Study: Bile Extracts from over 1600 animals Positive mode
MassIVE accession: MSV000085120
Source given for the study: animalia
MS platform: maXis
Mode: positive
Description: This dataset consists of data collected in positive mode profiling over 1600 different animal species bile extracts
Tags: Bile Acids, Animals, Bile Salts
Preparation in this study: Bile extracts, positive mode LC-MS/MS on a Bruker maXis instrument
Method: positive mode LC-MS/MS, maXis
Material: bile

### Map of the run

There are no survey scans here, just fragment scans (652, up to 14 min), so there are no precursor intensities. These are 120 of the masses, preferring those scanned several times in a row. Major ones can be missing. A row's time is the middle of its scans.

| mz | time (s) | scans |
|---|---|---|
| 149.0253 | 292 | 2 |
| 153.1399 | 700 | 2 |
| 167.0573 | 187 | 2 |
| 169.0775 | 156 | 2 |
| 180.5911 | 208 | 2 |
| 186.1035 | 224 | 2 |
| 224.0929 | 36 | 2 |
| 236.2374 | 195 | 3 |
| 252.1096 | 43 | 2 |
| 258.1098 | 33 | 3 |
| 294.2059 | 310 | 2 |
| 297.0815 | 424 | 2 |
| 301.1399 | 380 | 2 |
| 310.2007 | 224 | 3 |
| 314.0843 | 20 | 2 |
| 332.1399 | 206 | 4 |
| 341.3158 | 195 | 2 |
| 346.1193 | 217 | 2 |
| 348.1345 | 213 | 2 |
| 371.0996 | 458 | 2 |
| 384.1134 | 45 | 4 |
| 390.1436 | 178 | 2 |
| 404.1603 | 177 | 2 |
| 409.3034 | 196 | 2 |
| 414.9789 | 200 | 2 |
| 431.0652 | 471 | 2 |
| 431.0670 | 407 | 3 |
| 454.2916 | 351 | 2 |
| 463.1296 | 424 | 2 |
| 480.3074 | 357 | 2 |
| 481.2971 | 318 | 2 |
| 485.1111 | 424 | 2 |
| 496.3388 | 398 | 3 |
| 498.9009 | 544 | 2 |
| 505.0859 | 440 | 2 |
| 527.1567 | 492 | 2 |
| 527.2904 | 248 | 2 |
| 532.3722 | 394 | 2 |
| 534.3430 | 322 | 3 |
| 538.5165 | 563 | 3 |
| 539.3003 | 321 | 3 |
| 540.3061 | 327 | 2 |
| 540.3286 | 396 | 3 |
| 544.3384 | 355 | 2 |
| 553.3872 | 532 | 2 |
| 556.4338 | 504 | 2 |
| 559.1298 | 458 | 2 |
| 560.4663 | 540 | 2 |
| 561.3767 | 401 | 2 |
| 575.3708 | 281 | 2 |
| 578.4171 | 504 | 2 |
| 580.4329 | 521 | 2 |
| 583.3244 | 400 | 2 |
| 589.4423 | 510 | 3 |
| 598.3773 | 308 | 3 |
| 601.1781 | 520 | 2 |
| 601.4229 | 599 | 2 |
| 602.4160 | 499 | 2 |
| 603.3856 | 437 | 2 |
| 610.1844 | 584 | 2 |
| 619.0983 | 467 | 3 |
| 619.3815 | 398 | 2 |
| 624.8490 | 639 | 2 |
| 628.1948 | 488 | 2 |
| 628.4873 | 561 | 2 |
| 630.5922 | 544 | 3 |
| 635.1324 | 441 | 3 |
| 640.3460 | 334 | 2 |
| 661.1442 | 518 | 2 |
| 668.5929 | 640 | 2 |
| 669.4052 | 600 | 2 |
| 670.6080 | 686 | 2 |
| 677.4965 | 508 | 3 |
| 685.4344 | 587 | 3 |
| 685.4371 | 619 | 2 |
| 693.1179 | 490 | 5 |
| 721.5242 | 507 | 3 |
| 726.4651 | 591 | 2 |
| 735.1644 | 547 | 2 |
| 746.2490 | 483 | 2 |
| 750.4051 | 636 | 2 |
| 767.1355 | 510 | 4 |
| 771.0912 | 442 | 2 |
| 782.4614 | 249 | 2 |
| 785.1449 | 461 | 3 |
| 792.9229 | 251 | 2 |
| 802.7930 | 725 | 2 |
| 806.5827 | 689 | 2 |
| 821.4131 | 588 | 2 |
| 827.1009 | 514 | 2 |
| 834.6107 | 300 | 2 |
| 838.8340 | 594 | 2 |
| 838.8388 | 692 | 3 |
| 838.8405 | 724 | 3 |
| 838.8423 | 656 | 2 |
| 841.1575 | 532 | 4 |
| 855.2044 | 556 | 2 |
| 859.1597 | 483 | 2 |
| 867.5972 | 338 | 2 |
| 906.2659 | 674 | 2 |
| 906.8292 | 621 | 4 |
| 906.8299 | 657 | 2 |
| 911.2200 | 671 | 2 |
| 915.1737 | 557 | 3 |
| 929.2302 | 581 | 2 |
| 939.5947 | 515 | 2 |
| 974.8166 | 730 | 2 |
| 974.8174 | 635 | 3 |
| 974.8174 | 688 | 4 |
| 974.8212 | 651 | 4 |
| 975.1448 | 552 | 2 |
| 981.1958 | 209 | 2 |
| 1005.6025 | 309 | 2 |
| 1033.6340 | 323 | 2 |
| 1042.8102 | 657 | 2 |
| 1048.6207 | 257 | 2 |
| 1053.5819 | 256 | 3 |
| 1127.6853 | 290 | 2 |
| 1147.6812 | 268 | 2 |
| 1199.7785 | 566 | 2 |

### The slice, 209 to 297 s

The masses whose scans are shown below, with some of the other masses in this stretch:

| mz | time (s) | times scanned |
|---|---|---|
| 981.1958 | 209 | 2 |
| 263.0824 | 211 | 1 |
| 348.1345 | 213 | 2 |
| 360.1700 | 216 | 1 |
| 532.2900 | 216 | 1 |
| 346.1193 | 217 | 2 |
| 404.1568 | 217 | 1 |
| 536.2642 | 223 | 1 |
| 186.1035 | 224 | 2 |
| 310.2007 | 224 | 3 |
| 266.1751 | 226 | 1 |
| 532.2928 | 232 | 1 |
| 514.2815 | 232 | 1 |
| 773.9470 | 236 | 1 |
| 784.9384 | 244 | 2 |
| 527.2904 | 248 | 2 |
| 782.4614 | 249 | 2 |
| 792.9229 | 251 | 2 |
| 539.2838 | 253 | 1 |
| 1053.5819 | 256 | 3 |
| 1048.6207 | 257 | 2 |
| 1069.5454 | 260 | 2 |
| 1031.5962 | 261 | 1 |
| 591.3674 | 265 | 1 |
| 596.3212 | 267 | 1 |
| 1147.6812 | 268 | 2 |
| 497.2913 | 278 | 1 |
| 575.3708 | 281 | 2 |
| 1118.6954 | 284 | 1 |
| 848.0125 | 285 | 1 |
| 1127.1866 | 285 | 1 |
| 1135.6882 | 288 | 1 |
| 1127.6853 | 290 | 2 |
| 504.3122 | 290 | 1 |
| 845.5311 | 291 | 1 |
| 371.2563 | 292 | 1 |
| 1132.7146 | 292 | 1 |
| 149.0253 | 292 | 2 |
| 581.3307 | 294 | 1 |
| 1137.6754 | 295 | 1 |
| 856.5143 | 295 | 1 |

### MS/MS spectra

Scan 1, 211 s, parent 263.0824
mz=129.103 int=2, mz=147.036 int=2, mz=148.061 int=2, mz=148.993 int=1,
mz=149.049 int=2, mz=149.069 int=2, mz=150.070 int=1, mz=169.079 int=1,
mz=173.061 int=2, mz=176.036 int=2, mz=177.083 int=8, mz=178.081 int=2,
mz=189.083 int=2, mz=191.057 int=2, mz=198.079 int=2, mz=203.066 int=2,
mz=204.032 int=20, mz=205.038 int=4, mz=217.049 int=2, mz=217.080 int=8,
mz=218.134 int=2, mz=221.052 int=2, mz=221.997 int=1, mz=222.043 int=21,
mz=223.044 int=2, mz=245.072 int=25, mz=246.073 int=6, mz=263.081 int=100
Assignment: Likely formula C13H11FN2O3 ([M+H]+, ion C13H12FN2O3+). (p = 0.96).
Candidates for C13H11FN2O3 [M+H]+, with the chance of each:
  Nc1cc2c(cc1F)c(=O)c(C(=O)O)cn2C1CC1, p=0.38
  something else, p=0.62
Peak assignments:
  m/z 263.081 C13H12FN2O3+ (precursor)
  m/z 245.072 C13H10FN2O2+ loss of H2O
  m/z 189.083 C11H10FN2+ loss of C2H2O3
  m/z 177.083 C10H10FN2+ loss of C3H2O3
  m/z 176.036 C9H6NO3+ loss of C4H6FN
  m/z 150.070 C9H9FN+
  m/z 147.036 C8H4FN2+

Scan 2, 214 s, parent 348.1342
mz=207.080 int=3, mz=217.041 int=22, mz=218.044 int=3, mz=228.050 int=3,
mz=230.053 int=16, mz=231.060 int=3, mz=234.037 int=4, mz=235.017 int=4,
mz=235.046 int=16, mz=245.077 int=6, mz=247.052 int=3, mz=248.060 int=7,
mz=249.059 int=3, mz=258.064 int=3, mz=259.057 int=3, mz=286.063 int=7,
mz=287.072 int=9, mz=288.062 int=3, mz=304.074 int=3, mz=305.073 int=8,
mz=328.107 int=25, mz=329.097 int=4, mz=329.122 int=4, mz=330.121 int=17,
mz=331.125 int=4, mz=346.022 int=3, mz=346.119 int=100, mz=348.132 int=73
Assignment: The ion is C17H19FN3O4+. This scan alone may not settle the call.

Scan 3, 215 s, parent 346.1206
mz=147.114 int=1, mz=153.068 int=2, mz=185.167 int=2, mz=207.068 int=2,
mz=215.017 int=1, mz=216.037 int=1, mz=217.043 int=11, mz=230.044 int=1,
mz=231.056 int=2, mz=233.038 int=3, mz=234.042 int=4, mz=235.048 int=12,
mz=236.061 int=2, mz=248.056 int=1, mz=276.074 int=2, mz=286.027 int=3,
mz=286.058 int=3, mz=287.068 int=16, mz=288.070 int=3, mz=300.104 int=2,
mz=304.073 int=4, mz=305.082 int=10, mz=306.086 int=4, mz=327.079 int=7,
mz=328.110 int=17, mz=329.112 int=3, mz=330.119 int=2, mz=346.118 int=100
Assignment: Tentatively 3-oxociprofloxacin, O=C1CN(c2cc3c(cc2F)c(=O)c(C(=O)O)cn3C2CC2)CCN1 (C17H16FN3O4, [M+H]+). (p = 0.64). Likely class: Quinolines and derivatives. This scan alone may not settle the call.
Candidates for C17H16FN3O4 [M+H]+, with the chance of each:
  3-oxociprofloxacin, O=C1CN(c2cc3c(cc2F)c(=O)c(C(=O)O)cn3C2CC2)CCN1, p=0.64
  something else, p=0.36
Peak assignments:
  m/z 346.118 C17H17FN3O4+ (precursor)
  m/z 328.110 C17H15FN3O3+ loss of H2O
  m/z 304.073 C14H11FN3O4+ loss of C3H6
  m/z 287.068 C16H12FO4+ loss of CH5N3
  m/z 236.061 C14H7FN3+
  m/z 230.044 C12H8NO4+

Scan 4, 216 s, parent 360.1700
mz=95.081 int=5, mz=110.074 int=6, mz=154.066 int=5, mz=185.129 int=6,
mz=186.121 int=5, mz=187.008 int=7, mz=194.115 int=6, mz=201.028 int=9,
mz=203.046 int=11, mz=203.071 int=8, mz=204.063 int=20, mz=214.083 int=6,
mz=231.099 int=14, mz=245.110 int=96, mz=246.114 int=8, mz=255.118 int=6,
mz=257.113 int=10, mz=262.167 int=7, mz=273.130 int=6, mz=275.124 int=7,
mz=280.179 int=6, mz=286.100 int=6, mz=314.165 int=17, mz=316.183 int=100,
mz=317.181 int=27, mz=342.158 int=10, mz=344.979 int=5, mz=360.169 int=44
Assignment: Tentatively Enrofloxacin, CCN1CCN(c2cc3c(cc2F)c(=O)c(C(=O)O)cn3C2CC2)CC1 (C19H22FN3O3, [M+H]+). (p = 0.58). Likely class: Quinolines and derivatives.
Candidates for C19H22FN3O3 [M+H]+, with the chance of each:
  Enrofloxacin, CCN1CCN(c2cc3c(cc2F)c(=O)c(C(=O)O)cn3C2CC2)CC1, p=0.58
  Grepafloxacin, Cc1c(F)c(N2CCNC(C)C2)cc2c1c(=O)c(C(=O)O)cn2C1CC1, p=0.24
  something else, p=0.18
Peak assignments:
  m/z 360.169 C19H23FN3O3+ (precursor)
  m/z 342.158 C19H21FN3O2+ loss of H2O
  m/z 316.183 C18H23FN3O+ loss of CO2
  m/z 314.165 C18H21FN3O+ loss of CH2O2
  m/z 286.100 C15H13FN3O2+ loss of C4H10O
  m/z 273.130 C17H18FO2+ loss of C2H5N3O
  m/z 255.118 C17H16FO+
  m/z 245.110 C14H14FN2O+
  m/z 204.063 C11H10NO3+
  m/z 203.071 C12H11O3+
  m/z 203.046 C10H7N2O3+
  m/z 185.129 C9H17N2O2+
  m/z 154.066 C8H9FNO+

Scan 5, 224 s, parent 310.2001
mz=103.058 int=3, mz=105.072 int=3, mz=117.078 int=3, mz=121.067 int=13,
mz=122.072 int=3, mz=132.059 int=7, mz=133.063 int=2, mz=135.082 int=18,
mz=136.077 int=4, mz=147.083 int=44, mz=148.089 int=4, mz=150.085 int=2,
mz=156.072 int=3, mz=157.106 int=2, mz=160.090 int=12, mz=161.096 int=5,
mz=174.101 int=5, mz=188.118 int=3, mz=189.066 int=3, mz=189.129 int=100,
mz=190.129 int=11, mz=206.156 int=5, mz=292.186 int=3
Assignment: Ion formula probably C17H28NO4+. This scan alone may not settle the call.

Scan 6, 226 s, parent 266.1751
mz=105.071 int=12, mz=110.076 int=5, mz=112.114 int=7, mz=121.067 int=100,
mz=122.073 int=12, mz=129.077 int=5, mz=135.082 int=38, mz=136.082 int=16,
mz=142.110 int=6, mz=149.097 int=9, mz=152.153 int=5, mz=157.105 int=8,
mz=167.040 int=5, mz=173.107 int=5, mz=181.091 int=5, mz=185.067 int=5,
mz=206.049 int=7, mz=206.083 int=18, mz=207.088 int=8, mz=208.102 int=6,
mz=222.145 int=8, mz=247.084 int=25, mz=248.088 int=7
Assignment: Ion formula probably C15H24NO3+. Some main peaks are unassigned, so the spectrum may be mixed.

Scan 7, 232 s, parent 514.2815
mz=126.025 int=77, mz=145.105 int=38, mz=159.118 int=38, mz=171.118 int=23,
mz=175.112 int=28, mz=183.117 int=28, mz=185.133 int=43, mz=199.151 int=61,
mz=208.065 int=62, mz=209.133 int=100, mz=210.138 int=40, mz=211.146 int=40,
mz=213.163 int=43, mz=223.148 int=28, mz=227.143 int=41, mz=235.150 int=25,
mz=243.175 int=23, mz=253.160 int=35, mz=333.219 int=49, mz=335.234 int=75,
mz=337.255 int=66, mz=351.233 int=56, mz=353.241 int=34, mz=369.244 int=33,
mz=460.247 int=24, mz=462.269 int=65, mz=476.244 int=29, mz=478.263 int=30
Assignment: Ion formula probably C26H44NO7S+. (p = 0.88).
Peak assignments:
  m/z 478.263 C26H40NO5S+ loss of 2 H2O
  m/z 335.234 C24H31O+
  m/z 333.219 C24H29O+
  m/z 235.150 C15H23S+
  m/z 227.143 C16H19O+
  m/z 223.148 C17H19+
  m/z 213.163 C16H21+
  m/z 211.146 C16H19+
  m/z 209.133 C16H17+
  m/z 208.065 C7H14NO4S+
  m/z 199.151 C12H23S+
  m/z 185.133 C14H17+
  m/z 183.117 C14H15+
  m/z 175.112 C12H15O+
  m/z 171.118 C13H15+
  m/z 159.118 C12H15+
  m/z 145.105 C8H17S+

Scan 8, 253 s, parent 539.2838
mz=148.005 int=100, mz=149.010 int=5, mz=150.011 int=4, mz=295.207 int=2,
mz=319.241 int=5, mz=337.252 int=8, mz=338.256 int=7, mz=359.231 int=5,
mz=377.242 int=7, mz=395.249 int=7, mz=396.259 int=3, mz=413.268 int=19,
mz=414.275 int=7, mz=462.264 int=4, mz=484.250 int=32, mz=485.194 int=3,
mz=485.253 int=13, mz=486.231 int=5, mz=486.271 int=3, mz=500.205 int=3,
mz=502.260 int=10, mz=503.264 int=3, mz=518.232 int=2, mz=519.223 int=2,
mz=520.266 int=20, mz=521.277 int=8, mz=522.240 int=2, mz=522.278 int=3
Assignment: [M+Na]+ of C26H45NO7S; a weak lead is Taurocholic acid, CC(CCC(=O)NCCS(=O)(=O)O)C1CCC2C3C(O)CC4CC(O)CCC4(C)C3CC(O)C12C or something close to it. The selected precursor is its M+1 isotope peak. (p = 0.69)

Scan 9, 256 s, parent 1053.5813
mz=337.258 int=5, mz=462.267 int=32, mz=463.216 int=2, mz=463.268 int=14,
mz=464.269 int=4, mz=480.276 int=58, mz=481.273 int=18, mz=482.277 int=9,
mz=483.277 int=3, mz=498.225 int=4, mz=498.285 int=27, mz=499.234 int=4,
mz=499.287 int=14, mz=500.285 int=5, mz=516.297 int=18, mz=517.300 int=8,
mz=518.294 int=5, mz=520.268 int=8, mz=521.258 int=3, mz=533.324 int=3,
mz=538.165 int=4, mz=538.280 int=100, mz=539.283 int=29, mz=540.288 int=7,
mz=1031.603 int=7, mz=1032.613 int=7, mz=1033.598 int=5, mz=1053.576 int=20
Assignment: The ion is C52H90N2NaO14S2+. (p = 1.00)

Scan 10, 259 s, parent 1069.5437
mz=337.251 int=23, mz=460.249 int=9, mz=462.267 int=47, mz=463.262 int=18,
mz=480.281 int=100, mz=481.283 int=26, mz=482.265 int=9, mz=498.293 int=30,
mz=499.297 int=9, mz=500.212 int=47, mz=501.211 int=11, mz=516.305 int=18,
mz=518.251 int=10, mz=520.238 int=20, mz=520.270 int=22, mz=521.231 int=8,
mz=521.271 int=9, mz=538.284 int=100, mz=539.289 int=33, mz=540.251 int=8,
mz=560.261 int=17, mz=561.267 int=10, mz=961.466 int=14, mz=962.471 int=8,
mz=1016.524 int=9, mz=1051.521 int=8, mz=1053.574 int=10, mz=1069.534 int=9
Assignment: Ion formula probably C52H90KN2O14S2+. Another ion of the same compound would help confirm this. (p = 0.83).
Peak assignments:
  m/z 1069.534 C52H90KN2O14S2+ (precursor)
  m/z 1016.524 C49H87KNO14S2+ loss of C3H3N
  m/z 961.466 C49H78KO14S+

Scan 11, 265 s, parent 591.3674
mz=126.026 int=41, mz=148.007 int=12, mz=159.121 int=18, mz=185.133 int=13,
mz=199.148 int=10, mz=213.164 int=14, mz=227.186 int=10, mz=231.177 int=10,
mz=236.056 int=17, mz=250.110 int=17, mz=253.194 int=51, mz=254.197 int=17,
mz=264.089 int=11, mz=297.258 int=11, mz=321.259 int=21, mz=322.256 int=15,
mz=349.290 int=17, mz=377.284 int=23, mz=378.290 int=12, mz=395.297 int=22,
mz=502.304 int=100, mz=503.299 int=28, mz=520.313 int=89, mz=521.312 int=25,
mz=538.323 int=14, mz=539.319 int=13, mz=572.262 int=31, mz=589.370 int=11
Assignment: Tentatively CC(CCC(O)C(C)C(=O)NCCS(=O)(=O)O)C1CCC2C3C(O)CC4CC(O)CCC4(C)C3CC(O)C12C (C29H51NO8S, [M+NH4]+). (p = 0.56).
Candidates for C29H51NO8S [M+NH4]+, with the chance of each:
  CC(CCC(O)C(C)C(=O)NCCS(=O)(=O)O)C1CCC2C3C(O)CC4CC(O)CCC4(C)C3CC(O)C12C, p=0.56
  something else, p=0.44
Peak assignments:
  m/z 539.319 C28H47N2O6S+
  m/z 538.323 C29H48NO6S+ loss of 2 H2O + NH3
  m/z 521.312 C26H49O8S+ loss of C3H6N2
  m/z 520.313 C29H46NO5S+
  m/z 503.299 C26H47O7S+ loss of C3H8N2O
  m/z 264.089 C10H18NO5S+
  m/z 253.194 C19H25+
  m/z 250.110 C10H20NO4S+
  m/z 231.177 C13H27OS+
  m/z 213.164 C16H21+
  m/z 199.148 C15H19+
  m/z 185.133 C14H17+
  m/z 159.121 C9H19S+
  m/z 148.007 C4H6NO3S+

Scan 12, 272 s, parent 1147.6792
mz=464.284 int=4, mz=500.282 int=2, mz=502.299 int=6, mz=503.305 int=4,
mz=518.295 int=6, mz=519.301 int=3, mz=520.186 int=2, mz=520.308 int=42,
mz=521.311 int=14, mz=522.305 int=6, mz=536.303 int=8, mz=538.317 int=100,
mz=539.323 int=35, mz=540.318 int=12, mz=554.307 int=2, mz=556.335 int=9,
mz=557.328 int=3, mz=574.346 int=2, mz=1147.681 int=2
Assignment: The ion is C58H103N2O16S2+. Another ion of the same compound would help confirm this. Some main peaks are unassigned, so the spectrum may be mixed.

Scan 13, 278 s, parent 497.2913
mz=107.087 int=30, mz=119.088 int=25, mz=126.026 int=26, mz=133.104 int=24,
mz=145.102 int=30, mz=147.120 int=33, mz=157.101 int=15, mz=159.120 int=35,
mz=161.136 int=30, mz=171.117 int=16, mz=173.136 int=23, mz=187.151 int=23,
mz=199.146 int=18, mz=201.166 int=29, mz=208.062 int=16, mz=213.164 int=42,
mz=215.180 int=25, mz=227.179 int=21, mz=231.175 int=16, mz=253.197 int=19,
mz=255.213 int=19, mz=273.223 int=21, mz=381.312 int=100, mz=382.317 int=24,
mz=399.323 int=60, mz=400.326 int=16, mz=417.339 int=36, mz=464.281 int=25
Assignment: The ion is C27H45O6S+. (p = 1.00). Likely class: Steroids and steroid derivatives.
Peak assignments:
  m/z 417.339 C27H45O3+ loss of SO3
  m/z 399.323 C27H43O2+ loss of H2O4S
  m/z 255.213 C16H31S+
  m/z 231.175 C16H23O+
  m/z 227.179 C17H23+
  m/z 215.180 C16H23+
  m/z 213.164 C16H21+
  m/z 201.166 C12H25S+
  m/z 199.146 C15H19+
  m/z 187.151 C11H23S+
  m/z 173.136 C10H21S+
  m/z 171.117 C13H15+
  m/z 161.136 C9H21S+
  m/z 159.120 C9H19S+
  m/z 157.101 C12H13+
  m/z 147.120 C8H19S+
  m/z 145.102 C11H13+
  m/z 133.104 C7H17S+
  m/z 119.088 C6H15S+

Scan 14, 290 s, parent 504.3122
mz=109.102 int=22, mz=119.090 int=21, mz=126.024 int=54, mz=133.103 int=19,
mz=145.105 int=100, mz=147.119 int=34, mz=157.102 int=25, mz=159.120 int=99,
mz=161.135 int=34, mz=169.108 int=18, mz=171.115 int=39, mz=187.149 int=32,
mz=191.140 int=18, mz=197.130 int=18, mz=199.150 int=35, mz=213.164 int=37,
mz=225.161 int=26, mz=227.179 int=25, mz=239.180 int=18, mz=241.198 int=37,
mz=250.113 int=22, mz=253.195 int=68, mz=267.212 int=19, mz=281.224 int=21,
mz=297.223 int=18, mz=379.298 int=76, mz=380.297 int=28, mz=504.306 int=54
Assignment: Fragments with one fitting formula: 109.102 C8H13+. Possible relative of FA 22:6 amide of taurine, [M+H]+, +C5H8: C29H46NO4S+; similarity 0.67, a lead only.

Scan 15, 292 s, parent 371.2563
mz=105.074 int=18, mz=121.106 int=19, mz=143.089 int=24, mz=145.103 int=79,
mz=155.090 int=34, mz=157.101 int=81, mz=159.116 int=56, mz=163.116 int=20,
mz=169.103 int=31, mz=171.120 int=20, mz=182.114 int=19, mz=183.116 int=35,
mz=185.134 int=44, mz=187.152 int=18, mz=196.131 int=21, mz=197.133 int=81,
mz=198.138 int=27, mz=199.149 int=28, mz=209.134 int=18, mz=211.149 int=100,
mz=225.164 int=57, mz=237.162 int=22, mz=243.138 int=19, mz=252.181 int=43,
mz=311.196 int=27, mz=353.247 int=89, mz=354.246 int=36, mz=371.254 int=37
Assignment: Level 3: related to the [M+H-2H2O]+ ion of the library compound, CC(CCC(=O)O)C1CCC2(O)C3C(O)CC4CC(O)CCC4(C)C3CCC12C, with -H2 (-2.0157 Da). Ion formula C24H35O3+. The scaffold is a hypothesis.
Peak assignments:
  m/z 371.254 C24H35O3+ (precursor)
  m/z 353.247 C24H33O2+ loss of H2O
  m/z 243.138 C16H19O2+
  m/z 237.162 C18H21+
  m/z 225.164 C17H21+
  m/z 211.149 C16H19+
  m/z 209.134 C16H17+
  m/z 199.149 C15H19+
  m/z 197.133 C15H17+
  m/z 185.134 C14H17+
  m/z 183.116 C14H15+
  m/z 159.116 C12H15+
  m/z 157.101 C12H13+

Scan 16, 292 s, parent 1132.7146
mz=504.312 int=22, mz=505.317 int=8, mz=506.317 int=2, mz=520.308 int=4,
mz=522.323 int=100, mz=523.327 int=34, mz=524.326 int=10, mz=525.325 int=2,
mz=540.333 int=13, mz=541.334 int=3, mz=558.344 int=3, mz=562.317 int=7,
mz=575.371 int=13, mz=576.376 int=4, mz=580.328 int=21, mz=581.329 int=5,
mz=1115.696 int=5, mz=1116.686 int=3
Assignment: The ion is C58H106N3O14S2+. Another ion of the same compound would help confirm this. Some main peaks are unassigned, so the spectrum may be mixed.

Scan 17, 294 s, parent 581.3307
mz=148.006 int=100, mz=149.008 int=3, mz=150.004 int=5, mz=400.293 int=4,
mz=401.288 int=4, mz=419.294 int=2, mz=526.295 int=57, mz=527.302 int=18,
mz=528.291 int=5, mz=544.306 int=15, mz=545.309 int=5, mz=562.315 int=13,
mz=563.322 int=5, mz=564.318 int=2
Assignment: Likely formula C29H51NO7S ([M+Na]+, ion C29H51NNaO7S+). The selected precursor is its M+1 isotope peak. (p = 0.92)

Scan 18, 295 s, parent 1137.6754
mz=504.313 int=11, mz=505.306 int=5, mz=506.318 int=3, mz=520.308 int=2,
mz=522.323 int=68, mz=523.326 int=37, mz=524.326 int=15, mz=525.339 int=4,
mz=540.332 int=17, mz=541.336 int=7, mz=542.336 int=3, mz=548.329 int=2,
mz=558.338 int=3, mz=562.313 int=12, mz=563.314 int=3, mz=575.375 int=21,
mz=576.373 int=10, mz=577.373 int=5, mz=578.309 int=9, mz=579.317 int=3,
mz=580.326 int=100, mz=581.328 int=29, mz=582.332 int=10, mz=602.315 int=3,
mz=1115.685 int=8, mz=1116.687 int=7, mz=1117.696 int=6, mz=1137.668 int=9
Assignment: Ion formula probably C58H102N2NaO14S2+. Some main peaks are unassigned, so the spectrum may be mixed.

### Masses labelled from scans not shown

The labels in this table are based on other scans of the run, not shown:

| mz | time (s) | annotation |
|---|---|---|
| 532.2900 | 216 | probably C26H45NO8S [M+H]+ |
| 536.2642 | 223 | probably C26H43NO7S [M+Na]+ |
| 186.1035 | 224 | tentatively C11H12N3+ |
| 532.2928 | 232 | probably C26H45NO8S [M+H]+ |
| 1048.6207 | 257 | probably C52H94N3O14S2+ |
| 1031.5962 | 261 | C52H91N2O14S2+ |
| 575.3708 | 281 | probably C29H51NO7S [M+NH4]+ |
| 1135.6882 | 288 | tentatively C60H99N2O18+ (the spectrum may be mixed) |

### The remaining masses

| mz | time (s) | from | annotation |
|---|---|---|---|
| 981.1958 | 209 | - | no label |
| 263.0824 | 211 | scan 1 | probably C13H11FN2O3 [M+H]+ |
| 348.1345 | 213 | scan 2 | probably C17H19FN3O4+ |
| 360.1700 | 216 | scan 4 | tentatively Enrofloxacin, C19H22FN3O3 [M+H]+ |
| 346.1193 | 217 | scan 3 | tentatively 3-oxociprofloxacin, C17H16FN3O4 [M+H]+ |
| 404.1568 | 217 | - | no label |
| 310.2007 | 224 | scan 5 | tentatively C17H28NO4+ |
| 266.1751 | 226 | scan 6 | tentatively C15H24NO3+ (the spectrum may be mixed) |
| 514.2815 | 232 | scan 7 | tentatively C26H44NO7S+ |
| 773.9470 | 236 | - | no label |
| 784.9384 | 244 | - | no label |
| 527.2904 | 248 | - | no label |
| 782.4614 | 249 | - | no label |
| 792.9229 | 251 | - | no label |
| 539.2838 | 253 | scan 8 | perhaps an isotope peak of C26H45NNaO7S+ |
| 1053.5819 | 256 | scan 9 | C52H90N2NaO14S2+ |
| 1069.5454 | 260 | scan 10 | tentatively C52H90KN2O14S2+ |
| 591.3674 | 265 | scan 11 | tentatively CC(CCC(O)C(C)C(=O)NCCS(=O)(=O)O)C1CCC2C3C(O)CC4CC(O)CCC4(C)C3CC(O)C12C, C29H51NO8S [M+NH4]+ |
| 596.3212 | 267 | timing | probably [M+Na]+ of the molecule that gives 591.3674 (C29H51NO8S) |
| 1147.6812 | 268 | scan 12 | probably C58H103N2O16S2+ (the spectrum may be mixed) |
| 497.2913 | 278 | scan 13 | C27H45O6S+ |
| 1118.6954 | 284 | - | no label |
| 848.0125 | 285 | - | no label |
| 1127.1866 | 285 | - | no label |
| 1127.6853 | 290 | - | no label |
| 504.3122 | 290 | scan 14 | no label |
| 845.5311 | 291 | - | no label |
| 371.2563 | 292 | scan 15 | C24H35O3+ |
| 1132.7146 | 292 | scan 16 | probably C58H106N3O14S2+ (the spectrum may be mixed) |
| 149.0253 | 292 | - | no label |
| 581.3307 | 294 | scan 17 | perhaps an isotope peak of C29H51NNaO7S+ |
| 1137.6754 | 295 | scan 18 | tentatively C58H102N2NaO14S2+ (the spectrum may be mixed) |
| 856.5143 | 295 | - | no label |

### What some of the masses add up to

- At 265 s, 2 masses probably come from one molecule, tentatively CC(CCC(O)C(C)C(=O)NCCS(=O)(=O)O)C1CCC2C3C(O)CC4CC(O)CCC4(C)C3CC(O)C12C (C29H51NO8S): 591.3674 [M+NH4]+ and 596.3212 [M+Na]+.